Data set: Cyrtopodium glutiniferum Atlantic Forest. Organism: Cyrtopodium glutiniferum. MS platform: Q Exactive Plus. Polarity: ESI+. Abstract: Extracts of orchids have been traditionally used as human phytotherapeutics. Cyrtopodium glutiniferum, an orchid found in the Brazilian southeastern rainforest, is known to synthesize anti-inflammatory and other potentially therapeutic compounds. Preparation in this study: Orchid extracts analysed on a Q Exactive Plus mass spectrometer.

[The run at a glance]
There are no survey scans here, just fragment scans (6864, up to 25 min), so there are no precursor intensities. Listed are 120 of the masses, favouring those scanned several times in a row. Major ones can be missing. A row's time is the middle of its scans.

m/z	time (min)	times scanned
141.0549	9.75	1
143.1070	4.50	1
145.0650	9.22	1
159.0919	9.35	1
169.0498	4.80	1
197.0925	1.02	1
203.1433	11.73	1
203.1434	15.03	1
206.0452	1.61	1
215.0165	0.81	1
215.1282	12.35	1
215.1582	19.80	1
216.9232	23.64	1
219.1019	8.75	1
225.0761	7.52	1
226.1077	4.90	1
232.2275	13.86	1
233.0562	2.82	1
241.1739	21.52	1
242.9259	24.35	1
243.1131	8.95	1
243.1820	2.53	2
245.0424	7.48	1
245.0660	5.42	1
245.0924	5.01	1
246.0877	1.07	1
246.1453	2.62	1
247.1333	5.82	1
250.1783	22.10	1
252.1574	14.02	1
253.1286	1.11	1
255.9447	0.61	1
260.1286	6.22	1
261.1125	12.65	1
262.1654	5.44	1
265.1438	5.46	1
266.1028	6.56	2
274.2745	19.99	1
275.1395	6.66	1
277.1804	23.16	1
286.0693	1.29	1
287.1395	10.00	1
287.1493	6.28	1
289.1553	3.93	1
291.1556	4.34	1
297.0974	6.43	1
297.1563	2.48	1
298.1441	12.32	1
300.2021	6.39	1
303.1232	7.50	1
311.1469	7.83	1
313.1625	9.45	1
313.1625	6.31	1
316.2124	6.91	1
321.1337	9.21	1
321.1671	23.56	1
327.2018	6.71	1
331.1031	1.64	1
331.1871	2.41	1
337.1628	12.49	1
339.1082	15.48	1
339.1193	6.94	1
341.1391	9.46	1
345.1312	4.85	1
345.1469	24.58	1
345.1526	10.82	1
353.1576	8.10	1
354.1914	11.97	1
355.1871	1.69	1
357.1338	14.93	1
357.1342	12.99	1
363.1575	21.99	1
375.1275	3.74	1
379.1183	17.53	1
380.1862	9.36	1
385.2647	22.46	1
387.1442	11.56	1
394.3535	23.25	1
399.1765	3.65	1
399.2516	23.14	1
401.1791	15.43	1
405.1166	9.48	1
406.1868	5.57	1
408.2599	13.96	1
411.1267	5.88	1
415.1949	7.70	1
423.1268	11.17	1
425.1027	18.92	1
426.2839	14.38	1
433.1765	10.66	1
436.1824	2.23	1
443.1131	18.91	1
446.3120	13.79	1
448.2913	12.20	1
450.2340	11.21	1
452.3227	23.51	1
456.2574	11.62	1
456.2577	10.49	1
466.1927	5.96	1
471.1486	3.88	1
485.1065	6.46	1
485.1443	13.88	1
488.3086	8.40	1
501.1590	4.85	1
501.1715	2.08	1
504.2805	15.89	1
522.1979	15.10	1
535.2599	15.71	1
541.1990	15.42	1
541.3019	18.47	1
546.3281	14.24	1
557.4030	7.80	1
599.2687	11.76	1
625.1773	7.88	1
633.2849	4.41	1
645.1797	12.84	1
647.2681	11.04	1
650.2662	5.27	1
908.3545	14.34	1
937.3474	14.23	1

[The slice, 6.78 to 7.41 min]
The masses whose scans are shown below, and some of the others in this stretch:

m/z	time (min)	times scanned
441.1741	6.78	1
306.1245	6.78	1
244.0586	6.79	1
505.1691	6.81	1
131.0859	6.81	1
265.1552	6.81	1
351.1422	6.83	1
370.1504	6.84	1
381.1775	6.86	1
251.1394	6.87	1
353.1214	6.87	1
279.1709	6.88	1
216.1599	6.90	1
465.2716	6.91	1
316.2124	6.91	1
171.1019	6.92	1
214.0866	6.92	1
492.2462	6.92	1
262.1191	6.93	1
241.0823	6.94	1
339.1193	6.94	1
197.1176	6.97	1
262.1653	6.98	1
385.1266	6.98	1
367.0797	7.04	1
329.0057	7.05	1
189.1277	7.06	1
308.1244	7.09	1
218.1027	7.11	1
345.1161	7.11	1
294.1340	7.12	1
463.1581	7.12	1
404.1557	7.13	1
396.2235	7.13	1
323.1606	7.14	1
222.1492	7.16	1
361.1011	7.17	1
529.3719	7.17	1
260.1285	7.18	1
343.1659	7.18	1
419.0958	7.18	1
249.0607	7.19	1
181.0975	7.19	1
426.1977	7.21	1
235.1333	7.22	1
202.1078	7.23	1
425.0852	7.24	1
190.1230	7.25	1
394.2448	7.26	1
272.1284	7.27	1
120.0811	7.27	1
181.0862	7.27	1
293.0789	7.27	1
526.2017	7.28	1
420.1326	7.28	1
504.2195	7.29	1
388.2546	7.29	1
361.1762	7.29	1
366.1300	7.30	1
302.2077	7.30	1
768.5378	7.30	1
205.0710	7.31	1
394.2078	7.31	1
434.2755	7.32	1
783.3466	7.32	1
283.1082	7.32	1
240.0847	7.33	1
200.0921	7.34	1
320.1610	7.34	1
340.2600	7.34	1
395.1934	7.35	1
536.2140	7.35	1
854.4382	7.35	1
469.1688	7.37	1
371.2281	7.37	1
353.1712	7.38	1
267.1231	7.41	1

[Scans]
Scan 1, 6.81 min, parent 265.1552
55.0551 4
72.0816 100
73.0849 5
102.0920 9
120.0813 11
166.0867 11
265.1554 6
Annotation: Level 2: Valylphenylalanine | C14H20N2O3 | [M+H]+ | CC(C)C(N)C(=O)NC(Cc1ccccc1)C(=O)O. Class: Organic acids and derivatives > Carboxylic acids and derivatives.
Annotated peaks: 55.0551: C4H7+ | 72.0816: C4H10N+ valine immonium | 120.0813: C8H10N+ phenylalanine immonium | 166.0867: C9H12NO2+ (*NC(Cc1ccccc1)C(=O)O) | 265.1554: C14H21N2O3+ precursor

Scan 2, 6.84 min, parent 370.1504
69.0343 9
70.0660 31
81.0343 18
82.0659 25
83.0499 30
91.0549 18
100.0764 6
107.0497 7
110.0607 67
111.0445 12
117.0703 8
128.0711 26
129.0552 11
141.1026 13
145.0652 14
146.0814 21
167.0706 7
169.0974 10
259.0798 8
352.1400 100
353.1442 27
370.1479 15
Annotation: Ion formula probably C17H24NO8+. Another ion of the same compound would help confirm this.
Annotated peaks: 69.0343: C4H5O+ | 70.0660: C4H8N+ | 81.0343: C5H5O+ | 82.0659: C5H8N+ | 83.0499: C5H7O+ | 91.0549: C7H7+ | 100.0764: C5H10NO+ | 107.0497: C7H7O+ | 110.0607: C6H8NO+ | 111.0445: C6H7O2+ | 117.0703: C9H9+ | 128.0711: C6H10NO2+ | 129.0552: C6H9O3+ | 145.0652: C10H9O+ | 146.0814: C6H12NO3+ | 167.0706: C9H11O3+ | 352.1400: C17H22NO7+ (H2O lost) | 370.1479: C17H24NO8+ precursor

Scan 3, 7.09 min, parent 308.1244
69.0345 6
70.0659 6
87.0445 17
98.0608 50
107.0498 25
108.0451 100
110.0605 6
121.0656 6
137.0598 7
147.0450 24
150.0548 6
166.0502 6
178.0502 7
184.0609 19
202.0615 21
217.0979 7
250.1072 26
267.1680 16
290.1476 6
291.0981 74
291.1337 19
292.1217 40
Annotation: Ion formula probably C14H18N3O5+.
Annotated peaks: 69.0345: C4H5O+ | 70.0659: C4H8N+ | 87.0445: C4H7O2+ | 98.0608: C5H8NO+ | 107.0498: C7H7O+ | 108.0451: C6H6NO+ | 110.0605: C6H8NO+ | 121.0656: C8H9O+ | 137.0598: C8H9O2+ | 147.0450: C9H7O2+ | 150.0548: C8H8NO2+ | 166.0502: C8H8NO3+ | 178.0502: C9H8NO3+ | 184.0609: C8H10NO4+ | 202.0615: C10H8N3O2+ | 217.0979: C12H13N2O2+ (C2H5NO3 lost) | 291.0981: C14H15N2O5+ (NH3 lost)

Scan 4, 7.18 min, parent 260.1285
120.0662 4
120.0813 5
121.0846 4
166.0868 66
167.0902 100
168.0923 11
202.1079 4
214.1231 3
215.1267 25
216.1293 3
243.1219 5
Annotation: Ion formula probably C15H18NO3+. Another ion of the same compound would help confirm this. Some main peaks are unassigned, so the spectrum may be mixed.

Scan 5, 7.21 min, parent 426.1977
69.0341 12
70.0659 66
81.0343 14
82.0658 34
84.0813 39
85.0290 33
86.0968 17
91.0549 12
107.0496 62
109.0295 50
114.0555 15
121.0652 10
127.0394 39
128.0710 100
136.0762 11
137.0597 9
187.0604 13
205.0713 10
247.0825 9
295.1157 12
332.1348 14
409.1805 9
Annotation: Ion formula probably C17H32NO11+.
Annotated peaks: 69.0341: C4H5O+ | 81.0343: C5H5O+ | 85.0290: C4H5O2+ | 91.0549: C7H7+ | 107.0496: C7H7O+ | 109.0295: C6H5O2+ | 121.0652: C8H9O+ | 127.0394: C6H7O3+ | 137.0597: C8H9O2+ | 187.0604: C8H11O5+ | 205.0713: C8H13O6+ | 247.0825: C10H15O7+ | 332.1348: C14H22NO8+

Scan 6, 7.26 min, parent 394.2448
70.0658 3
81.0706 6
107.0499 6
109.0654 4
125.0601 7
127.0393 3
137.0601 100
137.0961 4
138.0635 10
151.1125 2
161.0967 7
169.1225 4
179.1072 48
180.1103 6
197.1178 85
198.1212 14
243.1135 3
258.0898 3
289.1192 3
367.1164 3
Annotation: Low-mass fragments fit 125.0601 C7H9O2+, 107.0499 C7H7O+, 81.0706 C6H9+. Formula candidates: C18H36NO8+, score 0.44. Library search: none.

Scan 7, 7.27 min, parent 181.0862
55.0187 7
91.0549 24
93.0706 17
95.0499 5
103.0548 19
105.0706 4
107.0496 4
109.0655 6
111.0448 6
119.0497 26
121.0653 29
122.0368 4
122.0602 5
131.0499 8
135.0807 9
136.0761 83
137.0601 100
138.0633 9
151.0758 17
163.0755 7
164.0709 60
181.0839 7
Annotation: Ion C10H13O3+, likely [M+H]+ of C10H12O3; structure open.
Possible structures for C10H12O3 [M+H]+ (probability): Coniferyl alcohol, COc1cc(C=CCO)ccc1O (0.25) | other (0.75)
Annotated peaks: 55.0187: C3H3O+ | 91.0549: C7H7+ (C3H6O3 lost) | 93.0706: C7H9+ (C3H4O3 lost) | 95.0499: C6H7O+ (C4H6O2 lost) | 103.0548: C8H7+ (C2H6O3 lost) | 105.0706: C8H9+ (C2H4O3 lost) | 109.0655: C7H9O+ (C3H4O2 lost) | 111.0448: C6H7O2+ (C4H6O lost) | 119.0497: C8H7O+ (C2H6O2 lost) | 121.0653: C8H9O+ (C2H4O2 lost) | 131.0499: C9H7O+ | 135.0807: C9H11O+ (CH2O2 lost) | 137.0601: C8H9O2+ (C2H4O lost) | 151.0758: C9H11O2+ (CH2O lost) | 163.0755: C10H11O2+ (H2O lost)

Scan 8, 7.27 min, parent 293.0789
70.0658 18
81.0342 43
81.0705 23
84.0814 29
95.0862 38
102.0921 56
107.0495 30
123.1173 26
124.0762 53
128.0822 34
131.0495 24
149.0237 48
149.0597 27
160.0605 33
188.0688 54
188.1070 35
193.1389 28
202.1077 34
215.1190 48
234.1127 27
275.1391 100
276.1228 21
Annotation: Low-mass fragments fit 149.0237 C8H5O3+, 131.0495 C9H7O+, 128.0822 C5H10N3O+, 124.0762 C7H10NO+, 123.1173 C9H15+, 107.0495 C7H7O+, 95.0862 C7H11+, 84.0814 C5H10N+, 81.0705 C6H9+, 81.0342 C5H5O+, 70.0658 C4H8N+. Commonly read as 149.0237 (phthalate), 84.0814 (lysine or pipecolate immonium), 70.0658 (proline immonium), though other structures fit. No formula scored well. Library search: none.

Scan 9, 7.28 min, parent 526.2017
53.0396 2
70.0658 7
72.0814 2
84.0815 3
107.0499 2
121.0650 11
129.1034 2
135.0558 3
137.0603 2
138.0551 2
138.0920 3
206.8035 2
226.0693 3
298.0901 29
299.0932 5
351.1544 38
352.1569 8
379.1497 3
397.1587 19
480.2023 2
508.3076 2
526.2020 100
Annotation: Ion C21H33N3NaO11+, likely [M+Na]+ of C21H33N3O11; structure open. Class: Carboxylic acids and derivatives. Another ion of the same compound would help confirm this.
Annotated peaks: 53.0396: C4H5+ | 70.0658: C4H8N+ | 72.0814: C4H10N+ | 84.0815: C5H10N+ | 107.0499: C7H7O+ | 121.0650: C8H9O+ | 129.1034: C6H13N2O+ | 135.0558: C7H7N2O+ | 137.0603: C8H9O2+ | 138.0551: C7H8NO2+ | 138.0920: C8H12NO+ | 226.0693: C8H13NNaO5+ | 298.0901: C8H16N3O9+ | 351.1544: C15H24N2NaO6+ | 379.1497: C16H24N2NaO7+ | 526.2020: C21H33N3NaO11+ precursor

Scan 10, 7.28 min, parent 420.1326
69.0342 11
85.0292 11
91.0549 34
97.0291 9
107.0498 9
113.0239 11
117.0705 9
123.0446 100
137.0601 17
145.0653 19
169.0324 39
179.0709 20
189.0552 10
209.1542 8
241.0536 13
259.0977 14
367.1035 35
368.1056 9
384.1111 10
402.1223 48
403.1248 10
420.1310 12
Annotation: Losses from the precursor: H2O to 402.1223. Low-mass fragments fit 145.0653 C10H9O+, 123.0446 C7H7O2+, 117.0705 C9H9+, 113.0239 C5H5O3+, 107.0498 C7H7O+, 97.0291 C5H5O2+, 91.0549 C7H7+, 85.0292 C4H5O2+, 69.0342 C4H5O+. Commonly read as 91.0549 (benzyl or tropylium), though other structures fit. No formula scored well. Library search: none.

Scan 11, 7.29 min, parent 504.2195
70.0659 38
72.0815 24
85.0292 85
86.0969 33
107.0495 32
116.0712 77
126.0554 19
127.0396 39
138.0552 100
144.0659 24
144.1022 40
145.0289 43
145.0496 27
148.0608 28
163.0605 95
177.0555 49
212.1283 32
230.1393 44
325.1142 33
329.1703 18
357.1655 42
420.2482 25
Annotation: Elutes with scan 9, and the two masses fit one molecule, C21H33N3O11, as [M+Na]+ there and [M+H]+ here. So this ion is probably C21H34N3O11+.
Possible structures for C21H33N3O11 [M+H]+ (probability): CC(=O)NC1C2OCC(O2)C(O)C1OC(C)C(=O)NC(C(=O)NC(CCC(=O)O)C(=O)O)C(C)C (in silico) (0.14) | other (0.86)
Annotated peaks: 70.0659: C4H8N+ | 72.0815: C4H10N+ | 85.0292: C4H5O2+ | 86.0969: C5H12N+ | 107.0495: C7H7O+ | 116.0712: C5H10NO2+ | 126.0554: C6H8NO2+ | 127.0396: C6H7O3+ | 138.0552: C7H8NO2+ | 144.0659: C6H10NO3+ | 144.1022: C7H14NO2+ | 145.0289: C9H5O2+ | 145.0496: C6H9O4+ | 148.0608: C5H10NO4+ | 163.0605: C6H11O5+ | 177.0555: C10H9O3+ | 212.1283: C11H18NO3+ | 230.1393: C11H20NO4+ | 325.1142: C12H21O10+

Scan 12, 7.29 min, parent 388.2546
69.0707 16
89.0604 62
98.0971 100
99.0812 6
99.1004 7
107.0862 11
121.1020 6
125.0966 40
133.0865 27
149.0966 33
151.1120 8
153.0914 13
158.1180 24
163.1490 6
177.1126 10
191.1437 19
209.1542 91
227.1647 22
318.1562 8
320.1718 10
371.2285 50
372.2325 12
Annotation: Ion formula probably C16H38NO9+.
Annotated peaks: 69.0707: C5H9+ | 89.0604: C4H9O2+ | 99.0812: C6H11O+ | 107.0862: C8H11+ | 121.1020: C9H13+ | 125.0966: C8H13O+ | 133.0865: C6H13O3+ | 149.0966: C10H13O+ | 151.1120: C10H15O+ | 153.0914: C9H13O2+ | 158.1180: C8H16NO2+ | 163.1490: C12H19+ | 177.1126: C8H17O4+ | 191.1437: C13H19O+ | 209.1542: C13H21O2+ | 227.1647: C13H23O3+ | 371.2285: C16H35O9+ (NH3 lost)

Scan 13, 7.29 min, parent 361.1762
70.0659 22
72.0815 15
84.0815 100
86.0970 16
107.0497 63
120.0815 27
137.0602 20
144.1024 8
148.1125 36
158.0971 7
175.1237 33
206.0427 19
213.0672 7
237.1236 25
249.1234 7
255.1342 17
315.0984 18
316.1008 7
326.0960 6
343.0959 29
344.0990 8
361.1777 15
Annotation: Ion formula probably C19H25N2O5+. Another ion of the same compound would help confirm this.
Annotated peaks: 70.0659: C4H8N+ | 72.0815: C4H10N+ | 84.0815: C5H10N+ | 86.0970: C5H12N+ | 107.0497: C7H7O+ | 120.0815: C8H10N+ | 137.0602: C8H9O2+ | 144.1024: C7H14NO2+ | 148.1125: C10H14N+ | 158.0971: C11H12N+ | 175.1237: C11H15N2+ | 213.0672: C12H9N2O2+ | 361.1777: C19H25N2O5+ precursor

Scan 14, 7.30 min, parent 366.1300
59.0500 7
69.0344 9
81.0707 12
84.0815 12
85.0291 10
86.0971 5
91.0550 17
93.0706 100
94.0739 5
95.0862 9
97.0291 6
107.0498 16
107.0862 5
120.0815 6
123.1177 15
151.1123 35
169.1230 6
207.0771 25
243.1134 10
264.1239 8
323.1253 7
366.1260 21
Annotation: Formula candidates: C16H20N3O7+, score 0.71. Top candidate: [M+H]+ of C16H19N3O7. Assuming C16H20N3O7+: fragments: 323.1253 C15H19N2O6+, 264.1239 C14H18NO4+, 243.1134 C14H15N2O2+, 207.0771 C10H11N2O3+, 169.1230 C10H17O2+, 151.1123 C10H15O+, 123.1177 C9H15+, 120.0815 C8H10N+, 107.0862 C8H11+, 107.0498 C7H7O+, 97.0291 C5H5O2+, 95.0862 C7H11+, 93.0706 C7H9+, 91.0550 C7H7+, 86.0971 C5H12N+, 85.0291 C4H5O2+, 84.0815 C5H10N+, 81.0707 C6H9+, 69.0344 C4H5O+, 59.0500 C3H7O+. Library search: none.

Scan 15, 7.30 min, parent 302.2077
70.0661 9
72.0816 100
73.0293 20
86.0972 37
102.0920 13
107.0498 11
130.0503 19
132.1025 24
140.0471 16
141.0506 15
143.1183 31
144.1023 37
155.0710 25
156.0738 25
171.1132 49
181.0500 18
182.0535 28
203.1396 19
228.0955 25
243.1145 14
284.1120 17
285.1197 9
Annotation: Ion C14H28N3O4+, likely [M+H]+ of C14H27N3O4; structure open. This scan alone may not settle the call.
Annotated peaks: 70.0661: C4H8N+ | 72.0816: C4H10N+ | 73.0293: C3H5O2+ | 86.0972: C5H12N+ | 102.0920: C5H12NO+ | 107.0498: C7H7O+ | 130.0503: C5H8NO3+ | 132.1025: C6H14NO2+ | 140.0471: C5H6N3O2+ | 143.1183: C7H15N2O+ | 144.1023: C7H14NO2+ | 155.0710: C8H11O3+ | 171.1132: C8H15N2O2+ | 203.1396: C9H19N2O3+ (C5H9NO lost)

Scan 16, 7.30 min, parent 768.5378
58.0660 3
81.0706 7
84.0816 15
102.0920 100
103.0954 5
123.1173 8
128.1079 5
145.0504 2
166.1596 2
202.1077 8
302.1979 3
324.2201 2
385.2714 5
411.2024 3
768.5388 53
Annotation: Low-mass fragments fit 128.1079 C7H14NO+, 123.1173 C9H15+, 102.0920 C5H12NO+, 84.0816 C5H10N+, 81.0706 C6H9+. Commonly read as 84.0816 (lysine or pipecolate immonium), though other structures fit. No formula scored well. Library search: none.

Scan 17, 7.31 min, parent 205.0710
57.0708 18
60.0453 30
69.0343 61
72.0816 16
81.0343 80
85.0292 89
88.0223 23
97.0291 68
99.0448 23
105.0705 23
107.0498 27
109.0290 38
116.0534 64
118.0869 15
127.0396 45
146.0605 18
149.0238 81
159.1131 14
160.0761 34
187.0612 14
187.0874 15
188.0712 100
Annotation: Composition C8H13O6+; not identified further.
Annotated peaks: 57.0708: C4H9+ | 69.0343: C4H5O+ | 81.0343: C5H5O+ | 85.0292: C4H5O2+ | 97.0291: C5H5O2+ | 99.0448: C5H7O2+ | 107.0498: C7H7O+ | 109.0290: C6H5O2+ | 127.0396: C6H7O3+ (C2H6O3 lost) | 187.0612: C8H11O5+ (H2O lost)

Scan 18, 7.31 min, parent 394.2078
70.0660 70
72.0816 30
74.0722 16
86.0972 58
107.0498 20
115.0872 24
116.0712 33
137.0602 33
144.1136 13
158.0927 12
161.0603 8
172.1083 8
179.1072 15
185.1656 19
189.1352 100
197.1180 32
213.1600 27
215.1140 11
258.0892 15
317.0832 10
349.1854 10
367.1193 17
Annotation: Ion formula probably C17H32NO9+. This scan alone may not settle the call.
Annotated peaks: 107.0498: C7H7O+ | 137.0602: C8H9O2+ | 161.0603: C10H9O2+ | 179.1072: C11H15O2+ | 197.1180: C11H17O3+

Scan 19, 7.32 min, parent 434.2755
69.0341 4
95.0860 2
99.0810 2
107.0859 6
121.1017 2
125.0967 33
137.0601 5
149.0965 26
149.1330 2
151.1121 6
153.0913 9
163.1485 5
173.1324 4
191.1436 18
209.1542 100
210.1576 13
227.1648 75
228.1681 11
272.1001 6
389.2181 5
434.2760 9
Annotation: Ion C21H40NO8+, likely [M+NH4]+ of C21H36O8; structure open.
Annotated peaks: 107.0859: C8H11+ | 125.0967: C8H13O+ | 137.0601: C8H9O2+ | 149.0965: C10H13O+ | 151.1121: C10H15O+ | 153.0913: C9H13O2+ | 163.1485: C12H19+ | 191.1436: C13H19O+ | 209.1542: C13H21O2+ | 227.1648: C13H23O3+ | 389.2181: C19H33O8+ (C2H7N lost) | 434.2760: C21H40NO8+ precursor

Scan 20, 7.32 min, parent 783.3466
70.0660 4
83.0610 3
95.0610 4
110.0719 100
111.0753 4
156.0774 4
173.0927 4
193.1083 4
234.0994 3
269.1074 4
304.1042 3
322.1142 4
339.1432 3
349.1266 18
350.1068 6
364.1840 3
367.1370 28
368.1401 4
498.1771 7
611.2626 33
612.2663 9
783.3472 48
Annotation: Ion formula probably C32H51N10O11S+.
Annotated peaks: 70.0660: C4H8N+ | 110.0719: C5H8N3+ | 156.0774: C6H10N3O2+ | 173.0927: C7H13N2O3+ | 193.1083: C8H17O5+ | 611.2626: C25H39N8O8S+ | 783.3472: C32H51N10O11S+ precursor

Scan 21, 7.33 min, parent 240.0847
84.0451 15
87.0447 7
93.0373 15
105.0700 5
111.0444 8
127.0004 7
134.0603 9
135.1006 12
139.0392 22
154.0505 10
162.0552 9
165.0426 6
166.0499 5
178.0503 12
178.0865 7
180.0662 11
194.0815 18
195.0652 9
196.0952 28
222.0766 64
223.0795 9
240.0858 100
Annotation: Composition C9H15NNaO5+; not identified further. Another ion of the same compound would help confirm this.

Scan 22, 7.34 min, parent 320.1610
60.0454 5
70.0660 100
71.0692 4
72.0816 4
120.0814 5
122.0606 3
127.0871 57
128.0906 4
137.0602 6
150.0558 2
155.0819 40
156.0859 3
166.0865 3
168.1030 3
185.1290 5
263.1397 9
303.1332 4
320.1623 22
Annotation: [M+H]+ of C16H21N3O4; probably Gly-Pro-Phe, NCC(=O)N1CCCC1C(=O)NC(Cc1ccccc1)C(=O)O or a near isomer. Class: Polypeptides.
Annotated peaks: 60.0454: C2H6NO+ | 70.0660: C4H8N+ | 72.0816: C4H10N+ | 120.0814: C8H10N+ | 127.0871: C6H11N2O+ | 137.0602: C8H9O2+ | 155.0819: C7H11N2O2+ | 185.1290: C9H17N2O2+ | 263.1397: C14H19N2O3+ (C2H3NO lost) | 320.1623: C16H22N3O4+ precursor

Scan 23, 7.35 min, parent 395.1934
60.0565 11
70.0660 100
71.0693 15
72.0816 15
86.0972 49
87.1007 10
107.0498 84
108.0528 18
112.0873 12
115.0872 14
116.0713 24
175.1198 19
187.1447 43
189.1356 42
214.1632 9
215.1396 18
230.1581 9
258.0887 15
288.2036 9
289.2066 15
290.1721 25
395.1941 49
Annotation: Ion C18H27N4O6+, likely [M+H]+ of C18H26N4O6; structure open. This scan alone may not settle the call.
Annotated peaks: 70.0660: C4H8N+ | 72.0816: C4H10N+ | 86.0972: C5H12N+ | 107.0498: C7H7O+ | 112.0873: C5H10N3+ | 115.0872: C5H11N2O+ | 116.0713: C5H10NO2+ | 175.1198: C6H15N4O2+ | 187.1447: C9H19N2O2+ | 189.1356: C7H17N4O2+ | 215.1396: C10H19N2O3+ | 290.1721: C12H24N3O5+ | 395.1941: C18H27N4O6+ precursor

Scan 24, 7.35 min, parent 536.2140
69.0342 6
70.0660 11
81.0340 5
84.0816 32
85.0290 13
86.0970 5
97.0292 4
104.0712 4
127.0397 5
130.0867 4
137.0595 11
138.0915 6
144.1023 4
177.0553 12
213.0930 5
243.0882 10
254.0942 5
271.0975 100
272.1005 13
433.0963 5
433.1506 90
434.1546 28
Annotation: Ion formula probably C26H34NO11+.
Annotated peaks: 69.0342: C4H5O+ | 81.0340: C5H5O+ | 85.0290: C4H5O2+ | 97.0292: C5H5O2+ | 127.0397: C6H7O3+ | 137.0595: C8H9O2+ | 177.0553: C10H9O3+ | 213.0930: C14H13O2+ | 243.0882: C11H15O6+ | 271.0975: C16H15O4+ | 433.1506: C22H25O9+

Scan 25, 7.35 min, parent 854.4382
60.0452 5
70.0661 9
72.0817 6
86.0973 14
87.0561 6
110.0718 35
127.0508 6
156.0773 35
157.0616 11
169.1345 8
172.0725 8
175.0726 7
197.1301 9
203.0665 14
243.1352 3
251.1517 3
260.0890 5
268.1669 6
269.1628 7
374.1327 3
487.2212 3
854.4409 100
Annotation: Ion formula probably C36H60N11O13+.
Annotated peaks: 60.0452: C2H6NO+ | 70.0661: C4H8N+ | 72.0817: C4H10N+ | 86.0973: C5H12N+ | 87.0561: C3H7N2O+ | 110.0718: C5H8N3+ | 127.0508: C5H7N2O2+ | 156.0773: C6H10N3O2+ | 157.0616: C6H9N2O3+ | 169.1345: C9H17N2O+ | 172.0725: C6H10N3O3+ | 197.1301: C10H17N2O2+ | 203.0665: C7H11N2O5+ | 243.1352: C11H19N2O4+ | 251.1517: C12H19N4O2+ | 260.0890: C9H14N3O6+ | 268.1669: C13H22N3O3+ | 269.1628: C12H21N4O3+ | 374.1327: C13H20N5O8+ | 487.2212: C24H31N4O7+ | 854.4409: C36H60N11O13+ precursor

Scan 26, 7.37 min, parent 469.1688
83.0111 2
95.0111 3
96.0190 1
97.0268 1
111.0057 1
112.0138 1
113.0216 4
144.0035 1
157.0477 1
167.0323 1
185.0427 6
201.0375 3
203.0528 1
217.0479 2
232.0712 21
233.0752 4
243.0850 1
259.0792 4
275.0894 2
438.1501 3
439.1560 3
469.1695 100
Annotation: [M+Na]+ of C20H30O11; a weak lead is COc1cc(C=CCO)cc(OC)c1OC(CO)COC1OC(CO)C(O)C(O)C1O or something close to it. Class: Organooxygen compounds.
Annotated peaks: 83.0111: C2H4NaO2+ | 95.0111: C3H4NaO2+ | 113.0216: C3H6NaO3+ | 157.0477: C5H10NaO4+ | 185.0427: C6H10NaO5+ | 201.0375: C6H10NaO6+ | 203.0528: C6H12NaO6+ | 217.0479: C10H10NaO4+ | 232.0712: C11H13NaO4+• | 469.1695: C20H30NaO11+ precursor

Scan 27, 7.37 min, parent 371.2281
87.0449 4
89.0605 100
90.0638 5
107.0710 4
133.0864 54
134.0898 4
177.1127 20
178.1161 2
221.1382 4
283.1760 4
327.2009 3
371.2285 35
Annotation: [M+H]+ of C16H34O9: Octaethylene glycol, OCCOCCOCCOCCOCCOCCOCCOCCO. Class: Organooxygen compounds.
Possible structures for C16H34O9 [M+H]+ (probability): Octaethylene glycol, OCCOCCOCCOCCOCCOCCOCCOCCO (0.92) | other (0.08)
Annotated peaks: 87.0449: C4H7O2+ | 89.0605: C4H9O2+ (*CCOCCO) | 133.0864: C6H13O3+ (*CCOCCOCCO) | 177.1127: C8H17O4+ (*CCOCCOCCOCCO) | 283.1760: C12H27O7+ (*OCCOCCOCCOCCOCCOCCO) | 371.2285: C16H35O9+ precursor

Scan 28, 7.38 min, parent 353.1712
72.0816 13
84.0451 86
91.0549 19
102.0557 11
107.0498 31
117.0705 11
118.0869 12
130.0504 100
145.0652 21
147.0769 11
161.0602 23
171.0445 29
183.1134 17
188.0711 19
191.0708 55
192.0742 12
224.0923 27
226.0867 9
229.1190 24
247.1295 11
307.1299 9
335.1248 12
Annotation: Ion formula probably C17H25N2O6+.
Annotated peaks: 72.0816: C4H10N+ | 84.0451: C4H6NO+ | 91.0549: C7H7+ | 102.0557: C4H8NO2+ | 107.0498: C7H7O+ | 117.0705: C9H9+ | 118.0869: C5H12NO2+ | 130.0504: C5H8NO3+ | 145.0652: C10H9O+ | 147.0769: C5H11N2O3+ | 161.0602: C10H9O2+ | 171.0445: C11H7O2+ | 183.1134: C9H15N2O2+ | 188.0711: C11H10NO2+ | 191.0708: C11H11O3+ | 224.0923: C11H14NO4+ | 226.0867: C14H12NO2+ | 229.1190: C10H17N2O4+ | 247.1295: C10H19N2O5+ | 307.1299: C15H19N2O5+ (C2H6O lost)

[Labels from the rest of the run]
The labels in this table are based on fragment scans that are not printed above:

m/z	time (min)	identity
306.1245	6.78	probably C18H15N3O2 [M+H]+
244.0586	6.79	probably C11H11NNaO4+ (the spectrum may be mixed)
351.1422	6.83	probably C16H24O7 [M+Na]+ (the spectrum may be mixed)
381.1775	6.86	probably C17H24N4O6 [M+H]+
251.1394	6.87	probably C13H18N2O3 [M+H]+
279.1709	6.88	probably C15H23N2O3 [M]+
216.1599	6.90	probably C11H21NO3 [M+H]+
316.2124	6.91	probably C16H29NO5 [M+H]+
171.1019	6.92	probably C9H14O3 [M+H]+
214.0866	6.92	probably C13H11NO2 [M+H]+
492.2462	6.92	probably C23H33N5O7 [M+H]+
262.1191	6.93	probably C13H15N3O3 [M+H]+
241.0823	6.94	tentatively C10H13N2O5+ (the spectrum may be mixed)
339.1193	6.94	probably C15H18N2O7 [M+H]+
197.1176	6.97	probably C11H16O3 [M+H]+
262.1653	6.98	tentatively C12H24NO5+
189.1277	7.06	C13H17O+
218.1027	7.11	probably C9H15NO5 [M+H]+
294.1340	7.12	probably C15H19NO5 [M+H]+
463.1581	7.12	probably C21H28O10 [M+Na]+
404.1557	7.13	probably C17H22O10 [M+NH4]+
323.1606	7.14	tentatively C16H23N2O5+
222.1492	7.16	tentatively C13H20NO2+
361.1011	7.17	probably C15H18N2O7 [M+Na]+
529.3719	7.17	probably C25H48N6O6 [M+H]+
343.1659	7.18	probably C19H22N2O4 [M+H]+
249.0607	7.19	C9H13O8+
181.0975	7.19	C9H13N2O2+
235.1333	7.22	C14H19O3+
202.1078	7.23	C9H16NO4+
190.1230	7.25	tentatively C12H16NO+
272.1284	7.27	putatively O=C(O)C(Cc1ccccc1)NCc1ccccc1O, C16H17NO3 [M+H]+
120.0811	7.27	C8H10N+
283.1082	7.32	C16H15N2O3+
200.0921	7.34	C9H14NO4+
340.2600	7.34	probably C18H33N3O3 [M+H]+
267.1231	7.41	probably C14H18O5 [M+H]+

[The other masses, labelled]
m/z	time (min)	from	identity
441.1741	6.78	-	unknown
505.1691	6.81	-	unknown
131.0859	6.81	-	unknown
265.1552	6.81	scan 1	putatively Valylphenylalanine, C14H20N2O3 [M+H]+
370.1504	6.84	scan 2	tentatively C17H24NO8+
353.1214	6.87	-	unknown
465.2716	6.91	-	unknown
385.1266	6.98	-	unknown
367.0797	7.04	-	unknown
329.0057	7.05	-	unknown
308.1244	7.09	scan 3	tentatively C14H18N3O5+
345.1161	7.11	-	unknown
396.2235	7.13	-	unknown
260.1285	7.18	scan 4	tentatively C15H18NO3+ (the spectrum may be mixed)
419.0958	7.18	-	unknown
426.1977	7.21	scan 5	tentatively C17H32NO11+
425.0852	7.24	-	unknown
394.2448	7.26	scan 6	unknown
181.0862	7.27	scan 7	probably C10H12O3 [M+H]+
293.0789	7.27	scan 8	unknown
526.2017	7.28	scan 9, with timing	probably [M+Na]+ of the molecule that gives 504.2195 (C21H33N3O11)
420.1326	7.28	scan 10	unknown
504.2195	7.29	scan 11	probably C21H33N3O11 [M+H]+
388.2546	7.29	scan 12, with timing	probably [M+NH4]+ of the molecule that gives 371.2281 (Octaethylene glycol), usually a lab contaminant
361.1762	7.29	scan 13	tentatively C19H25N2O5+
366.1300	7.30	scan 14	unknown
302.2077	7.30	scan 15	probably C14H27N3O4 [M+H]+
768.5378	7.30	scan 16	unknown
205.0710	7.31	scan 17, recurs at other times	C8H13O6+ (perhaps background, or a peak's tail)
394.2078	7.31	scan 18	tentatively C17H32NO9+
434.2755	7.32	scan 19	probably C21H36O8 [M+NH4]+
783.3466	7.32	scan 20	tentatively C32H51N10O11S+
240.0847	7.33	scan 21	probably C9H15NNaO5+
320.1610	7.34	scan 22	likely Gly-Pro-Phe or an isomer, C16H21N3O4 [M+H]+
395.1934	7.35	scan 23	probably C18H26N4O6 [M+H]+
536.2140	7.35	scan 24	tentatively C26H34NO11+
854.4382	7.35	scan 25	tentatively C36H60N11O13+
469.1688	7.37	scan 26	tentatively COc1cc(C=CCO)cc(OC)c1OC(CO)COC1OC(CO)C(O)C(O)C1O or an isomer, C20H30O11 [M+Na]+
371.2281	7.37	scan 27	Octaethylene glycol, C16H34O9 [M+H]+, usually a lab contaminant
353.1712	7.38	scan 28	tentatively C17H25N2O6+

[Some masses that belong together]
- At 7.29 min, 2 masses probably come from one molecule, C21H33N3O11: 504.2195 [M+H]+ and 526.2017 [M+Na]+.
- At 7.37 min, 2 masses probably come from one molecule, Octaethylene glycol (C16H34O9), usually a lab contaminant: 371.2281 [M+H]+ and 388.2546 [M+NH4]+.